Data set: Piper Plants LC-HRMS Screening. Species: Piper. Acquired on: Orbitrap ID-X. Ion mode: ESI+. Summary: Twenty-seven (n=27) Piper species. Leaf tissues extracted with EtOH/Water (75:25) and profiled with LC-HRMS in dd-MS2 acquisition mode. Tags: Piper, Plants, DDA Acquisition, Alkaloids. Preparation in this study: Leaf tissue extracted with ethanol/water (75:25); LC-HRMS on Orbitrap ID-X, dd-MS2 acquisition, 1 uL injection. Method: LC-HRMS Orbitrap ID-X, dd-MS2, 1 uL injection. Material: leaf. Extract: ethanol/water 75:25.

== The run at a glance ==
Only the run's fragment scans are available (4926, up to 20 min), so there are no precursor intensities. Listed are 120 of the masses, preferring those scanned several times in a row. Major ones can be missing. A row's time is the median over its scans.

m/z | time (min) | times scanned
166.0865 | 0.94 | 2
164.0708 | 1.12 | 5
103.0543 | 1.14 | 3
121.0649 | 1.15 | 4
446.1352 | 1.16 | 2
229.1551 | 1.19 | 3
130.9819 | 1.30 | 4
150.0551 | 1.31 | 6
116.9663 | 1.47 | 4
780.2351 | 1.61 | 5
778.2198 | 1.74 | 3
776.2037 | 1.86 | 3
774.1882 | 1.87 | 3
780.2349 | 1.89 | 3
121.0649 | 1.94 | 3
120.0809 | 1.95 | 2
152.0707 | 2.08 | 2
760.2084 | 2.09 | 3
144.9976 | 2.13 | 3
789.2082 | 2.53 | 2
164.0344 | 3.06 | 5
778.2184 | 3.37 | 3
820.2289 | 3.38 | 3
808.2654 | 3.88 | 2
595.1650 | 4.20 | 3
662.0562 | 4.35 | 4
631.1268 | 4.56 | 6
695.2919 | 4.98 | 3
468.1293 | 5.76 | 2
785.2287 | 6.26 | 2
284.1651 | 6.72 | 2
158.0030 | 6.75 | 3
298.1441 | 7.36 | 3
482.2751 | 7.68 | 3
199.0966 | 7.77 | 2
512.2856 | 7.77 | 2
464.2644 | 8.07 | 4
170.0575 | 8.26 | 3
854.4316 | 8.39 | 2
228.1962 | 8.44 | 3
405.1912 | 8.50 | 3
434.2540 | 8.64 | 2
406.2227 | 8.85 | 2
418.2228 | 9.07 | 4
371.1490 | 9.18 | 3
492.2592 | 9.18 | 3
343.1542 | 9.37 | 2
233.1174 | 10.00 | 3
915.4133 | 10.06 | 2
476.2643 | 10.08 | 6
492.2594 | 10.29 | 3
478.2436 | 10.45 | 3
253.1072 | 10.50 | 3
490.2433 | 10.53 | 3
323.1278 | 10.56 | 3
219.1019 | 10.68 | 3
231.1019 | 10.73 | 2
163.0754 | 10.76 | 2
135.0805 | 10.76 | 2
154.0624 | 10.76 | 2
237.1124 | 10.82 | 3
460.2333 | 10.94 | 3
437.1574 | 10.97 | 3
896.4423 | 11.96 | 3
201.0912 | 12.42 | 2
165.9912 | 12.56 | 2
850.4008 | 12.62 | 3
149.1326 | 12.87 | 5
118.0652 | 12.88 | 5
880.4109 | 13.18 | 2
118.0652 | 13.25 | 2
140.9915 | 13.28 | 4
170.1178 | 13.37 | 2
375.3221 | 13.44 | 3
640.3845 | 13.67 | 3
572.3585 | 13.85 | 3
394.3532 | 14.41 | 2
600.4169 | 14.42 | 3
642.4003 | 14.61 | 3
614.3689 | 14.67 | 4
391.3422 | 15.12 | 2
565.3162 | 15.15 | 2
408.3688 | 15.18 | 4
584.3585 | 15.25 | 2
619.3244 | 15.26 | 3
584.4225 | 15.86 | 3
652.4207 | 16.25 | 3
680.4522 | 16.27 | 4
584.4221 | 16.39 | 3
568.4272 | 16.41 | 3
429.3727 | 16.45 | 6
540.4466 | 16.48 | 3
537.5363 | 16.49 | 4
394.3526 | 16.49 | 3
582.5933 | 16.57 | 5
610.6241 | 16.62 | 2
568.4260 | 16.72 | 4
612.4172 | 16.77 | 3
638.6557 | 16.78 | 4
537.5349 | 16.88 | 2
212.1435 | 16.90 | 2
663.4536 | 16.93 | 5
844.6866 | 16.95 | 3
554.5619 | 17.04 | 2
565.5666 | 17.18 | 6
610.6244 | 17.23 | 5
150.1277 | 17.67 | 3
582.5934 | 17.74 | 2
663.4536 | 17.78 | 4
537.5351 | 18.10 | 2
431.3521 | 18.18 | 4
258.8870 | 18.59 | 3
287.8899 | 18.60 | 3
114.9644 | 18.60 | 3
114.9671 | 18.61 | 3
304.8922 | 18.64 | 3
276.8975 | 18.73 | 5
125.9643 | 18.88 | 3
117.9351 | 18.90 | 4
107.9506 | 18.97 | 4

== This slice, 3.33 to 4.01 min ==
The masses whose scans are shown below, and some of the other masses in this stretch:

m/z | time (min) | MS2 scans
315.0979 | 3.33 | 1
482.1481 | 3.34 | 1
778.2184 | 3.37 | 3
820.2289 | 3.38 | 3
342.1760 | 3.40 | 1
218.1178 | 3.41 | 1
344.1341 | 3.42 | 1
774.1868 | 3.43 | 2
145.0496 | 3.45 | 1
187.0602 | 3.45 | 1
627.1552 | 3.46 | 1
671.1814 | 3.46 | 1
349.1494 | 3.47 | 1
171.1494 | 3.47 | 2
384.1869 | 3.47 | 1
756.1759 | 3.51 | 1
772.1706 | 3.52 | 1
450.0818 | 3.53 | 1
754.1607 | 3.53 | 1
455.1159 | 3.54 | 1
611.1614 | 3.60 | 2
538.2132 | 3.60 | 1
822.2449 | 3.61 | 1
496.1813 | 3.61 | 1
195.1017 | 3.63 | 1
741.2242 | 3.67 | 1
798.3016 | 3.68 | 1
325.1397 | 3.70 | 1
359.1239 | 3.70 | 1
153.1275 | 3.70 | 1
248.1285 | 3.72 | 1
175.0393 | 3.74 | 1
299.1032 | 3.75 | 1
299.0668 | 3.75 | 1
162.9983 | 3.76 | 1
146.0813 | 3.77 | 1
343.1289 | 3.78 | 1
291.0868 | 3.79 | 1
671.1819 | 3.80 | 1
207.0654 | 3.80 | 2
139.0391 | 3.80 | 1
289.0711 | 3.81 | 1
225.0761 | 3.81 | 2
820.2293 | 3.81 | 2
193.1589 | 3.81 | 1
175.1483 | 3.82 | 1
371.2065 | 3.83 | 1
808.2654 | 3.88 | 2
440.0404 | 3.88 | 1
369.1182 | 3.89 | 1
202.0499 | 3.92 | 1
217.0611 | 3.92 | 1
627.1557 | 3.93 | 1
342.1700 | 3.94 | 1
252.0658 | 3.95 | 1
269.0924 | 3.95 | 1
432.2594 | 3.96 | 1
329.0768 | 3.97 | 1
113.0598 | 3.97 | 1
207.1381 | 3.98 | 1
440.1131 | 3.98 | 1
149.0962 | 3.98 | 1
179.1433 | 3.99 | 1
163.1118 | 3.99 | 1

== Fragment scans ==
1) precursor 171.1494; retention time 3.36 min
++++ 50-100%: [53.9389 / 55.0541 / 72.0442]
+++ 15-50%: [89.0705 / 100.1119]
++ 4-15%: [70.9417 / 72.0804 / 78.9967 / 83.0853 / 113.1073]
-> Ion C9H19N2O+, likely [M+H]+ of C9H18N2O; structure open. (p = 0.97).
Chance of each structure for C9H18N2O [M+H]+: 3-Cyclohexyl-1,1-dimethylurea, CN(C)C(=O)NC1CCCCC1 0.36 | not listed 0.64
Peaks: 55.0541: C4H7+ loss of C5H12N2O | 72.0442: C3H6NO+ loss of C6H13N | 72.0804: C4H10N+ loss of C5H9NO | 83.0853: C6H11+ loss of C3H8N2O | 89.0705: C3H9N2O+ loss of C6H10 | 100.1119: C6H14N+ loss of C3H5NO | 113.1073: C6H13N2+ loss of C3H6O

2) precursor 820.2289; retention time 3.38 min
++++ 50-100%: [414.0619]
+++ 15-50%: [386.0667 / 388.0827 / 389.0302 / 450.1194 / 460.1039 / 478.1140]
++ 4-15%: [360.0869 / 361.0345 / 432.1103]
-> Unassigned.

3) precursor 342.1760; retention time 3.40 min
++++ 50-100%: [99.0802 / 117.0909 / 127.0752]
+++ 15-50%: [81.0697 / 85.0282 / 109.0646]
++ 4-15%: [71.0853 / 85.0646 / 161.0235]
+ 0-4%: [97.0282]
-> Ion C13H28NO9+, likely [M+NH4]+ of C13H24O9; structure open. (p = 0.96).
Peaks: 71.0853: C5H11+ | 81.0697: C6H9+ | 85.0282: C4H5O2+ | 85.0646: C5H9O+ | 99.0802: C6H11O+ | 109.0646: C7H9O+ | 117.0909: C6H13O2+ | 127.0752: C7H11O2+ | 161.0235: C9H5O3+

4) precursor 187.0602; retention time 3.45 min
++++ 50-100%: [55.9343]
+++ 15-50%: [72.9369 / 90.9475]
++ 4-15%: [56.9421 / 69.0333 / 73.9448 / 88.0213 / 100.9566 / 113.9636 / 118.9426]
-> Tentative composition C8H11O5+. This ion alone may not settle the call. Some main peaks are unassigned, so the spectrum may be mixed.

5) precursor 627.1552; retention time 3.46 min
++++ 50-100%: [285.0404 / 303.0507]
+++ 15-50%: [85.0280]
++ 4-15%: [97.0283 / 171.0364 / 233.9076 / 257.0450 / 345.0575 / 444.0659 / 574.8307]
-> The ion is C27H31O17+.

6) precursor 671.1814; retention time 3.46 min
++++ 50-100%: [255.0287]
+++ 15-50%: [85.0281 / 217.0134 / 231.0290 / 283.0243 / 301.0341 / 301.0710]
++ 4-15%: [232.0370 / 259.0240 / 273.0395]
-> The ion is C29H35O18+. (p = 0.94).
Peaks: 85.0281: C4H5O2+ | 231.0290: C12H7O5+ | 232.0370: C12H8O5+• | 259.0240: C13H7O6+ | 273.0395: C14H9O6+ | 301.0341: C15H9O7+ | 301.0710: C16H13O6+

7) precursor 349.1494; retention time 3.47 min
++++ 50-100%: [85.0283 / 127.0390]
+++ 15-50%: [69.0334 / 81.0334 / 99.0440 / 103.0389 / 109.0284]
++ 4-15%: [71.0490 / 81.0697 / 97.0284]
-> The ion is C15H25O9+. (p = 1.00).
Peaks: 69.0334: C4H5O+ | 71.0490: C4H7O+ | 81.0334: C5H5O+ | 81.0697: C6H9+ | 85.0283: C4H5O2+ | 97.0284: C5H5O2+ | 99.0440: C5H7O2+ | 103.0389: C4H7O3+ | 109.0284: C6H5O2+ | 127.0390: C6H7O3+

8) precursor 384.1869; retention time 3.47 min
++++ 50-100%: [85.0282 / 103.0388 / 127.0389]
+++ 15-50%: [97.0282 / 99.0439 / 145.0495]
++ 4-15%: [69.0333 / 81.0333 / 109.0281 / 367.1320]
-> Ion C15H30NO10+, likely [M+NH4]+ of C15H26O10; structure open. (p = 0.97).
Chance of each structure for C15H26O10 [M+NH4]+: CC(C)OC1OC(COC(=O)CC(C)(O)CC(=O)O)C(O)C(O)C1O 0.22 | CC(C)OC1OC(CO)C(OC(=O)CC(C)(O)CC(=O)O)C(O)C1O 0.13 | not listed 0.65
Peaks: 69.0333: C4H5O+ | 81.0333: C5H5O+ | 85.0282: C4H5O2+ | 97.0282: C5H5O2+ | 99.0439: C5H7O2+ | 103.0388: C4H7O3+ | 109.0281: C6H5O2+ | 127.0389: C6H7O3+ | 145.0495: C6H9O4+

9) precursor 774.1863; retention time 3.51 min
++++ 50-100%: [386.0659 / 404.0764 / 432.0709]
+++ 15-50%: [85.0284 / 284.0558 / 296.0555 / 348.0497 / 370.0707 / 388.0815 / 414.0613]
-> Tentative composition C35H36NO19+. (p = 0.63).
Peaks: 85.0284: C4H5O2+ | 284.0558: C15H10NO5+ | 296.0555: C16H10NO5+ | 348.0497: C19H10NO6+ | 370.0707: C22H12NO5+ | 386.0659: C22H12NO6+ | 388.0815: C22H14NO6+ | 404.0764: C22H14NO7+ | 414.0613: C23H12NO7+ | 432.0709: C23H14NO8+

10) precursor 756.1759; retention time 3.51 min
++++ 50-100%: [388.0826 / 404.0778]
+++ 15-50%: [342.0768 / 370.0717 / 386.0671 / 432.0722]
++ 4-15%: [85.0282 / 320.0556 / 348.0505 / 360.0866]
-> Fragments with one fitting formula: 85.0282 C4H5O2+.

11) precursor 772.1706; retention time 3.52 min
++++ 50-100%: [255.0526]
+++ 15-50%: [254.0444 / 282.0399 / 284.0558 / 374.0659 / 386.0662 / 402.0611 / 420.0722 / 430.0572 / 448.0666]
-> Not annotated.

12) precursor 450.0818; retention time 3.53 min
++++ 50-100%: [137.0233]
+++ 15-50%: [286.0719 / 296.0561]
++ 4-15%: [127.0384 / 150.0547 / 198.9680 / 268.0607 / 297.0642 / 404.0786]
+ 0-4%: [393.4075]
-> Tentative formulas, best first: C15H20N3O11S+, score 0.84. The first would be C15H19N3O11S as [M+H]+. Assuming C15H20N3O11S+: fragment formulas: 297.0642 C10H17O8S+, 150.0547 C8H8NO2+, 137.0233 C7H5O3+, 127.0384 C6H7O3+.

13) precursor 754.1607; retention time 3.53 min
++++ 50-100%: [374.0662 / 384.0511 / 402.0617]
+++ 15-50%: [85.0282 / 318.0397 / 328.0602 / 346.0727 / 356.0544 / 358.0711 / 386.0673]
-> Fragments with one fitting formula: 85.0282 C4H5O2+.

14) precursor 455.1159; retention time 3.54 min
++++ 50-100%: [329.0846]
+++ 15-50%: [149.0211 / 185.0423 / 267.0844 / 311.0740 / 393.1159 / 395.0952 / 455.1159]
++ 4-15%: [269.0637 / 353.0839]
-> Neutral formula C18H24O12 ([M+Na]+); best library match Licoagroside B, SMILES OC(=O)CC(C)(O)CC(=O)OCC1OC(Oc2c(C)occc2=O)C(O)C(O)C1O. No standard was run, so an isomer is possible.
Peaks: 149.0211: C6H6NaO3+ | 185.0423: C6H10NaO5+ | 267.0844: C11H16NaO6+ loss of C7H8O6 | 269.0637: C10H14NaO7+ loss of C8H10O5 | 311.0740: C12H16NaO8+ loss of C6H8O4 | 329.0846: C12H18NaO9+ loss of C6H6O3 | 353.0839: C14H18NaO9+ loss of C4H6O3 | 393.1159: C17H22NaO9+ loss of CH2O3 | 395.0952: C16H20NaO10+ loss of C2H4O2 | 455.1159: C18H24NaO12+ precursor

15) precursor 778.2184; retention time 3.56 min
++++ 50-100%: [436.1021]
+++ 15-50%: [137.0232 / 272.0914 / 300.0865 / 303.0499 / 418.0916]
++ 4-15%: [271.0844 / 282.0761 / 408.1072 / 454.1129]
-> Tentative composition C35H40NO19+. (p = 0.58).
Peaks: 137.0232: C7H5O3+ | 272.0914: C15H14NO4+ | 282.0761: C16H12NO4+ | 300.0865: C16H14NO5+ | 303.0499: C15H11O7+ | 408.1072: C22H18NO7+ | 418.0916: C23H16NO7+ | 436.1021: C23H18NO8+ | 454.1129: C23H20NO9+

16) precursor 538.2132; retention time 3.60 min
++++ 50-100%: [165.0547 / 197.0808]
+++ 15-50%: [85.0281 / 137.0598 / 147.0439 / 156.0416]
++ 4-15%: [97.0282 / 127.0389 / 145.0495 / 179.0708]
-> Ion C22H36NO14+, likely [M+NH4]+ of C22H32O14; structure open. (p = 0.95).
Peaks: 85.0281: C4H5O2+ | 97.0282: C5H5O2+ | 127.0389: C6H7O3+ | 137.0598: C8H9O2+ | 145.0495: C6H9O4+ | 147.0439: C9H7O2+ | 156.0416: C7H8O4+• | 165.0547: C9H9O3+ | 179.0708: C10H11O3+ | 197.0808: C10H13O4+

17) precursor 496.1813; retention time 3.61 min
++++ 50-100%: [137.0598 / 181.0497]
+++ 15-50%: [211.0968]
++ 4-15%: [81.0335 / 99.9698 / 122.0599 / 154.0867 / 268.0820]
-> The ion is C23H30NO11+. (p = 0.97).
Peaks: 81.0335: C5H5O+ | 122.0599: C7H8NO+ | 137.0598: C8H9O2+ | 154.0867: C8H12NO2+ | 181.0497: C9H9O4+ | 211.0968: C11H15O4+ | 268.0820: C12H14NO6+

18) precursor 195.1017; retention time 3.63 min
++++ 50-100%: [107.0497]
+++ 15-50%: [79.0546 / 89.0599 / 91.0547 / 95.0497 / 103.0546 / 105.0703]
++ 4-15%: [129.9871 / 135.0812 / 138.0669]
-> Ion C11H15O3+, likely [M+H]+ of C11H14O3; structure open. (p = 0.97).
Peaks: 79.0546: C6H7+ loss of C5H8O3 | 91.0547: C7H7+ loss of C4H8O3 | 95.0497: C6H7O+ loss of C5H8O2 | 103.0546: C8H7+ loss of C3H8O3 | 105.0703: C8H9+ loss of C3H6O3 | 107.0497: C7H7O+ loss of C4H8O2 | 135.0812: C9H11O+ loss of C2H4O2 | 138.0669: C8H10O2+•

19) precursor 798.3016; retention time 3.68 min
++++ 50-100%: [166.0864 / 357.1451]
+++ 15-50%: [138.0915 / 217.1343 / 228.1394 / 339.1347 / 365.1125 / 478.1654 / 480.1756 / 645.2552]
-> Fragments with one fitting formula: 166.0864 C9H12NO2+, 138.0915 C8H12NO+.

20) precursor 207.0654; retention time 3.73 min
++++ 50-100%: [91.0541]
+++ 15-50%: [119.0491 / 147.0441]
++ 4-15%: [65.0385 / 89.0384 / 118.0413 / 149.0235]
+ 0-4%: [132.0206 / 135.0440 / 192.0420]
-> C11H12O5, seen as [M+H-H2O]+. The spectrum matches Sinapic acid, COc1cc(C=CC(=O)O)cc(OC)c1O (MSI level 2).
Peaks: 65.0385: C5H5+ loss of C6H6O4 | 89.0384: C7H5+ loss of C4H6O4 | 91.0541: C7H7+ benzyl/tropylium | 119.0491: C8H7O+ loss of C3H4O3 | 135.0440: C8H7O2+ loss of C3H4O2 | 147.0441: C9H7O2+ coumaroyl acylium | 149.0235: C8H5O3+ loss of C3H6O

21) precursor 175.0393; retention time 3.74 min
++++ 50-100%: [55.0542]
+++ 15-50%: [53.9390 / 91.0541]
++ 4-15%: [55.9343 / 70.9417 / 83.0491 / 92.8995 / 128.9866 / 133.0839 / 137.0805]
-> The ion is C10H7O3+. May be an in-source fragment.

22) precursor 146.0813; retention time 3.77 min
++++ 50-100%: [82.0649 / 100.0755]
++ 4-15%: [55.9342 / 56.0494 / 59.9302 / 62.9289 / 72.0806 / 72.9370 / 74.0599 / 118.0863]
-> Ion C6H12NO3+, likely [M+H]+ of C6H11NO3; structure open. (p = 0.99).
Chance of each structure for C6H11NO3 [M+H]+: CN1CC(O)CC1C(=O)O 0.37 | O=C(O)C1CCC(O)CN1 0.07 | (4-hydroxy-1-methylpyrrolidin-2-yl) formate, CN1CC(O)CC1OC=O 0.04 | not listed 0.52
Peaks: 56.0494: C3H6N+ loss of C3H6O3 | 72.0806: C4H10N+ loss of C2H2O3 | 74.0599: C3H8NO+ loss of C3H4O2 | 82.0649: C5H8N+ loss of CH2O2 + H2O | 100.0755: C5H10NO+ loss of CH2O2 | 118.0863: C5H12NO2+ loss of CO

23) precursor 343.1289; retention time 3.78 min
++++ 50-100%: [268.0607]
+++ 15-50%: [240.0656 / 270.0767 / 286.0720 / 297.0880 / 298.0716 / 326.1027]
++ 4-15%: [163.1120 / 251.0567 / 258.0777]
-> Tentative composition C18H19N2O5+. (p = 0.78).
Peaks: 163.1120: C11H15O+ loss of C7H4N2O4 | 240.0656: C14H10NO3+ loss of C4H9NO2 | 251.0567: C15H9NO3+• | 258.0777: C17H10N2O+• | 268.0607: C15H10NO4+ loss of C3H9NO | 270.0767: C15H12NO4+ loss of C3H7NO | 298.0716: C16H12NO5+ loss of C2H7N | 326.1027: C18H16NO5+ loss of NH3

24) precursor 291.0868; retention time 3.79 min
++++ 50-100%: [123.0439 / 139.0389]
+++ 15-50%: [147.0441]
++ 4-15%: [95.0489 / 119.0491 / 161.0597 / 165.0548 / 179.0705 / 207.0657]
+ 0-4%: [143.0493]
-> Neutral formula C15H14O6 ([M+H]+); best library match epicatechin, SMILES Oc1cc(O)c2c(c1)OC(c1ccc(O)c(O)c1)C(O)C2. Could also be 3`,4,4`,5,7-Pentahydroxyflavan (Oc1cc(O)c2c(c1)OC(c1ccc(O)c(O)c1)CC2O).
Peaks: 95.0489: C6H7O+ loss of C9H8O5 | 119.0491: C8H7O+ loss of C7H8O5 | 123.0439: C7H7O2+ loss of C8H8O4 | 139.0389: C7H7O3+ loss of C8H8O3 | 143.0493: C10H7O+ loss of C5H8O5 | 147.0441: C9H7O2+ loss of C6H8O4 | 161.0597: C10H9O2+ loss of C5H6O4 | 165.0548: C9H9O3+ loss of C6H6O3 | 179.0705: C10H11O3+ loss of C5H4O3 | 207.0657: C11H11O4+ loss of C4H4O2

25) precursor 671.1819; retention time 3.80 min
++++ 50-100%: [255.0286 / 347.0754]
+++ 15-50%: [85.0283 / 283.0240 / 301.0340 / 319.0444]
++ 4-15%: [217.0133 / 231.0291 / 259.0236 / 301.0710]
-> The ion is C29H35O18+. (p = 0.94).
Peaks: 85.0283: C4H5O2+ | 231.0291: C12H7O5+ | 259.0236: C13H7O6+ | 301.0340: C15H9O7+ | 301.0710: C16H13O6+ | 319.0444: C15H11O8+ | 347.0754: C17H15O8+

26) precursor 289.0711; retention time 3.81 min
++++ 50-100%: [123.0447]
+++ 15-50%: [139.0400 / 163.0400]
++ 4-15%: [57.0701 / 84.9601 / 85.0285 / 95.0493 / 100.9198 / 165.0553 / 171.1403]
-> Ion C15H13O6+, likely [M+H]+ of C15H12O6; structure open. A better scan would help confirm this. (p = 0.90).
Chance of each structure for C15H12O6 [M+H]+: 2-(3,4-dihydroxyphenyl)-2H-chromene-3,5,7-triol, OC1=Cc2c(O)cc(O)cc2OC1c1ccc(O)c(O)c1 0.11 | Oc1ccc2c(c1)OC1c3c(O)cc(O)cc3OC2C1O 0.05 | 2-(2,6-dihydroxyphenyl)-5,7-dihydroxy-4H-chromen-3-one, O=C1Cc2c(O)cc(O)cc2OC1c1c(O)cccc1O 0.04 | not listed 0.80
Peaks: 85.0285: C4H5O2+ | 95.0493: C6H7O+ loss of C9H6O5 | 123.0447: C7H7O2+ loss of C8H6O4 | 165.0553: C9H9O3+ loss of C6H4O3

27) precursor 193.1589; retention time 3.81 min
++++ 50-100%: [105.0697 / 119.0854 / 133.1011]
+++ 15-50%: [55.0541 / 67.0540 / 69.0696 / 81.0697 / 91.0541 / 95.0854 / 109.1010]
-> The ion is C13H21O+. (p = 0.99).
Peaks: 55.0541: C4H7+ loss of C9H14O | 67.0540: C5H7+ loss of C8H14O | 69.0696: C5H9+ loss of C8H12O | 81.0697: C6H9+ loss of C7H12O | 91.0541: C7H7+ loss of C6H14O | 95.0854: C7H11+ loss of C6H10O | 105.0697: C8H9+ loss of C5H12O | 109.1010: C8H13+ loss of C5H8O | 119.0854: C9H11+ loss of C4H10O | 133.1011: C10H13+ loss of C3H8O

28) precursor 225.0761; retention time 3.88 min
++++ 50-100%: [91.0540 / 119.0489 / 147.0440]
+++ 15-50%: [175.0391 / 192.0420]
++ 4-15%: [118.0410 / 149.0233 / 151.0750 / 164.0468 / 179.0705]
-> Likely Sinapic acid, COc1cc(C=CC(=O)O)cc(OC)c1O (C11H12O5, [M+H]+). (p = 0.78). Class: Cinnamic acids and derivatives.
Chance of each structure for C11H12O5 [M+H]+: Sinapic acid, COc1cc(C=CC(=O)O)cc(OC)c1O 0.78 | 3-(3,4-dihydroxy-5-methoxyphenyl)-2-methylprop-2-enoic acid, COc1cc(C=C(C)C(=O)O)cc(O)c1O 0.05 | 3-(4-hydroxy-2,5-dimethoxyphenyl)prop-2-enoic acid, COc1cc(C=CC(=O)O)c(OC)cc1O 0.04 | not listed 0.13
Peaks: 91.0540: C7H7+ benzyl/tropylium | 119.0489: C8H7O+ loss of C3H6O4 | 147.0440: C9H7O2+ coumaroyl acylium | 149.0233: C8H5O3+ loss of C3H8O2 | 151.0750: C9H11O2+ loss of C2H2O3 | 175.0391: C10H7O3+ | 179.0705: C10H11O3+ loss of CH2O2 | 192.0420: C10H8O4+•

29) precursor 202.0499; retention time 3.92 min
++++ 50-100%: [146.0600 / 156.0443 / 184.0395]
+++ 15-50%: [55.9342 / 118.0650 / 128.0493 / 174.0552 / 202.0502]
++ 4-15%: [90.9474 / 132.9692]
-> Ion C11H8NO3+, likely [M+H]+ of C11H7NO3; structure open. (p = 0.92).
Peaks: 118.0650: C8H8N+ loss of C3O3 | 128.0493: C9H6N+ loss of C2H2O3 | 146.0600: C9H8NO+ loss of C2O2 | 156.0443: C10H6NO+ loss of CH2O2 | 174.0552: C10H8NO2+ loss of CO | 184.0395: C11H6NO2+ loss of H2O | 202.0502: C11H8NO3+ precursor

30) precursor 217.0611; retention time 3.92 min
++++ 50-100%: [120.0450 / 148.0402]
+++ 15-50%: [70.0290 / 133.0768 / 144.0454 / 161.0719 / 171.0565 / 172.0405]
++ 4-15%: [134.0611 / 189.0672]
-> Precursor loses CH3NO to 172.0405, CH2O2 to 171.0565. Fragments with one fitting formula: 70.0290 C3H4NO+.

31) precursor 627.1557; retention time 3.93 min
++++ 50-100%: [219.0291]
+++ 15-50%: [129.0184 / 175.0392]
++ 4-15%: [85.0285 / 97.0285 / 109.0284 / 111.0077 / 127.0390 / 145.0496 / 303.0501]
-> The ion is C27H31O17+. (p = 0.93).
Peaks: 85.0285: C4H5O2+ | 97.0285: C5H5O2+ | 109.0284: C6H5O2+ | 111.0077: C5H3O3+ | 127.0390: C6H7O3+ | 129.0184: C5H5O4+ | 145.0496: C6H9O4+ | 175.0392: C10H7O3+ | 219.0291: C11H7O5+ | 303.0501: C15H11O7+

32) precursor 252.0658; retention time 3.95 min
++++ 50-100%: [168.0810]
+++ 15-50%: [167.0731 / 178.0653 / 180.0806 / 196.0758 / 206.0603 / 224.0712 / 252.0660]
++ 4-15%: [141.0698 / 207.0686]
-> The ion is C15H10NO3+. (p = 1.00).
Peaks: 167.0731: C12H9N+• | 168.0810: C12H10N+ loss of C3O3 | 178.0653: C13H8N+ loss of C2H2O3 | 180.0806: C13H10N+ loss of C2O3 | 196.0758: C13H10NO+ loss of C2O2 | 206.0603: C14H8NO+ loss of CH2O2 | 224.0712: C14H10NO2+ loss of CO | 252.0660: C15H10NO3+ precursor

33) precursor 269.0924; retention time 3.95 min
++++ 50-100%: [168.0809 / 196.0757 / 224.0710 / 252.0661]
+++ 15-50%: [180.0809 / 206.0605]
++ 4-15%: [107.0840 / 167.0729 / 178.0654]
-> The ion is C15H13N2O3+. (p = 1.00).
Peaks: 168.0809: C12H10N+ loss of C3H3NO3 | 178.0654: C13H8N+ loss of C2H5NO3 | 180.0809: C13H10N+ loss of C2H3NO3 | 196.0757: C13H10NO+ loss of C2H3NO2 | 206.0605: C14H8NO+ loss of CH5NO2 | 224.0710: C14H10NO2+ loss of CH3NO | 252.0661: C15H10NO3+ loss of NH3

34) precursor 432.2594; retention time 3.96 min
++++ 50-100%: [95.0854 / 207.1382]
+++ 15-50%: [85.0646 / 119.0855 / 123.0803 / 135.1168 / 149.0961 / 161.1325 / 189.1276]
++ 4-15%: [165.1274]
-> Ion C21H38NO8+, likely [M+NH4]+ of C21H34O8; structure open. (p = 0.95).
Peaks: 85.0646: C5H9O+ | 95.0854: C7H11+ | 119.0855: C9H11+ | 123.0803: C8H11O+ | 135.1168: C10H15+ | 149.0961: C10H13O+ | 161.1325: C12H17+ | 165.1274: C11H17O+ | 189.1276: C13H17O+ | 207.1382: C13H19O2+

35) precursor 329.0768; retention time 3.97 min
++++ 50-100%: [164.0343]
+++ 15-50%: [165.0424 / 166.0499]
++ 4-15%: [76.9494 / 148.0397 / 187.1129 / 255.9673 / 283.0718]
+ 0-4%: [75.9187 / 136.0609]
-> Tentative composition C16H13N2O6+. (p = 0.87).
Peaks: 148.0397: C8H6NO2+ loss of C8H7NO4 | 164.0343: C8H6NO3+ loss of C8H7NO3 | 165.0424: C8H7NO3+• | 166.0499: C8H8NO3+ loss of C8H5NO3 | 283.0718: C15H11N2O4+ loss of CH2O2

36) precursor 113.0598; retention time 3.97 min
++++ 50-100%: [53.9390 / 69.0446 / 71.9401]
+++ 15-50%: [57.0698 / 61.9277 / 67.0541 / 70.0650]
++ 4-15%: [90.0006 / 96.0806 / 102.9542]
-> Precursor loses CH2O2 to 67.0541. Fragments with one fitting formula: 69.0446 C3H5N2+, 67.0541 C5H7+, 57.0698 C4H9+.

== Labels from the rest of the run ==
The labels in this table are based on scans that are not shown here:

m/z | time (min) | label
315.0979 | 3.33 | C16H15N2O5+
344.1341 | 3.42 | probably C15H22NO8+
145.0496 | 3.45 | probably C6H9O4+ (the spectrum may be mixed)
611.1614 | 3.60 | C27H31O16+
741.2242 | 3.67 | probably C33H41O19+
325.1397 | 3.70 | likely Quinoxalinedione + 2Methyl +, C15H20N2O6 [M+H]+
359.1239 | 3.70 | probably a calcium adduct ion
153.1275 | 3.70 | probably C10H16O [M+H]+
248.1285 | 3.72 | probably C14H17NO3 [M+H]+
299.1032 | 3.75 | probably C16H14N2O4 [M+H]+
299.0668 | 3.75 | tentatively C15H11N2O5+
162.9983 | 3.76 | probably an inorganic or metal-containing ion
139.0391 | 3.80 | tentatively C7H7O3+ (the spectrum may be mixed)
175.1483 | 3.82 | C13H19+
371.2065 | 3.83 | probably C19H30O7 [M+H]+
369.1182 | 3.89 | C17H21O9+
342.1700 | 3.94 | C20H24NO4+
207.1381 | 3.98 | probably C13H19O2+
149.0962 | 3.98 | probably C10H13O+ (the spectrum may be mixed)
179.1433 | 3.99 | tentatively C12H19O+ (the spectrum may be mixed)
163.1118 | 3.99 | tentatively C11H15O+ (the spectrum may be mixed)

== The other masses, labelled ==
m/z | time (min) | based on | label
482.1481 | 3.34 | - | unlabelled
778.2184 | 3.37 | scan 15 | tentatively C35H40NO19+
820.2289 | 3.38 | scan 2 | unlabelled
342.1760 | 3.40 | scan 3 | probably C13H24O9 [M+NH4]+
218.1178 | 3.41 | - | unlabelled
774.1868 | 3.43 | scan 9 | tentatively C35H36NO19+
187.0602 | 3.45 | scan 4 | tentatively C8H11O5+ (the spectrum may be mixed)
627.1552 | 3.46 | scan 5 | probably C27H31O17+
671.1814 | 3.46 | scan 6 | C29H35O18+
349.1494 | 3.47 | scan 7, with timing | probably [M+H-H2O]+ of the molecule that gives 384.1869 (C15H26O10)
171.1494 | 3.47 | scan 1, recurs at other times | probably C9H18N2O [M+H]+ (perhaps background, or a peak's tail)
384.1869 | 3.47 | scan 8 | probably C15H26O10 [M+NH4]+
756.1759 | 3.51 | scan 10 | unlabelled
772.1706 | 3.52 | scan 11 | unlabelled
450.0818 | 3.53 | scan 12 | unlabelled
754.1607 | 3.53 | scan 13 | unlabelled
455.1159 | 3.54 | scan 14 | putatively Licoagroside B or an isomer, C18H24O12 [M+Na]+
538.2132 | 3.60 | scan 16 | probably C22H32O14 [M+NH4]+
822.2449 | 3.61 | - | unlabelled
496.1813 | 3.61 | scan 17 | C23H30NO11+
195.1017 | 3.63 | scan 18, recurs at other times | probably C11H14O3 [M+H]+ (perhaps background, or a peak's tail)
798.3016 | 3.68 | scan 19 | unlabelled
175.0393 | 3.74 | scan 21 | probably C10H7O3+
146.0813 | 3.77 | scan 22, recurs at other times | probably C6H11NO3 [M+H]+ (perhaps background, or a peak's tail)
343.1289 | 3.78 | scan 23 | tentatively C18H19N2O5+
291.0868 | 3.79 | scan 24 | putatively epicatechin or an isomer, C15H14O6 [M+H]+
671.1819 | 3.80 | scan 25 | C29H35O18+
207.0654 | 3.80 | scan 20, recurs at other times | putatively Sinapic acid, C11H12O5 [M+H-H2O]+ (perhaps background, or a peak's tail)
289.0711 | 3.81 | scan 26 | probably C15H12O6 [M+H]+
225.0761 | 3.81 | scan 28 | likely Sinapic acid, C11H12O5 [M+H]+
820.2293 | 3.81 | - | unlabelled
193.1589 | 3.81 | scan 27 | C13H21O+
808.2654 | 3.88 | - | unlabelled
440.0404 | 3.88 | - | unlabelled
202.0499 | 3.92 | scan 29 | probably C11H7NO3 [M+H]+
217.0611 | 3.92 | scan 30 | unlabelled
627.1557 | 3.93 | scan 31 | C27H31O17+
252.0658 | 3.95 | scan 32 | C15H10NO3+
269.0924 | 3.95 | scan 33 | C15H13N2O3+
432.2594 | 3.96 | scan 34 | probably C21H34O8 [M+NH4]+
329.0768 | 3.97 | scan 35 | tentatively C16H13N2O6+
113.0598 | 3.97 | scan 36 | unlabelled
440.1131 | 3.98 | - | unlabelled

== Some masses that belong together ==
- At 3.47 min, 2 masses probably come from one molecule, C15H26O10: 384.1869 [M+NH4]+ and 349.1494 [M+H-H2O]+.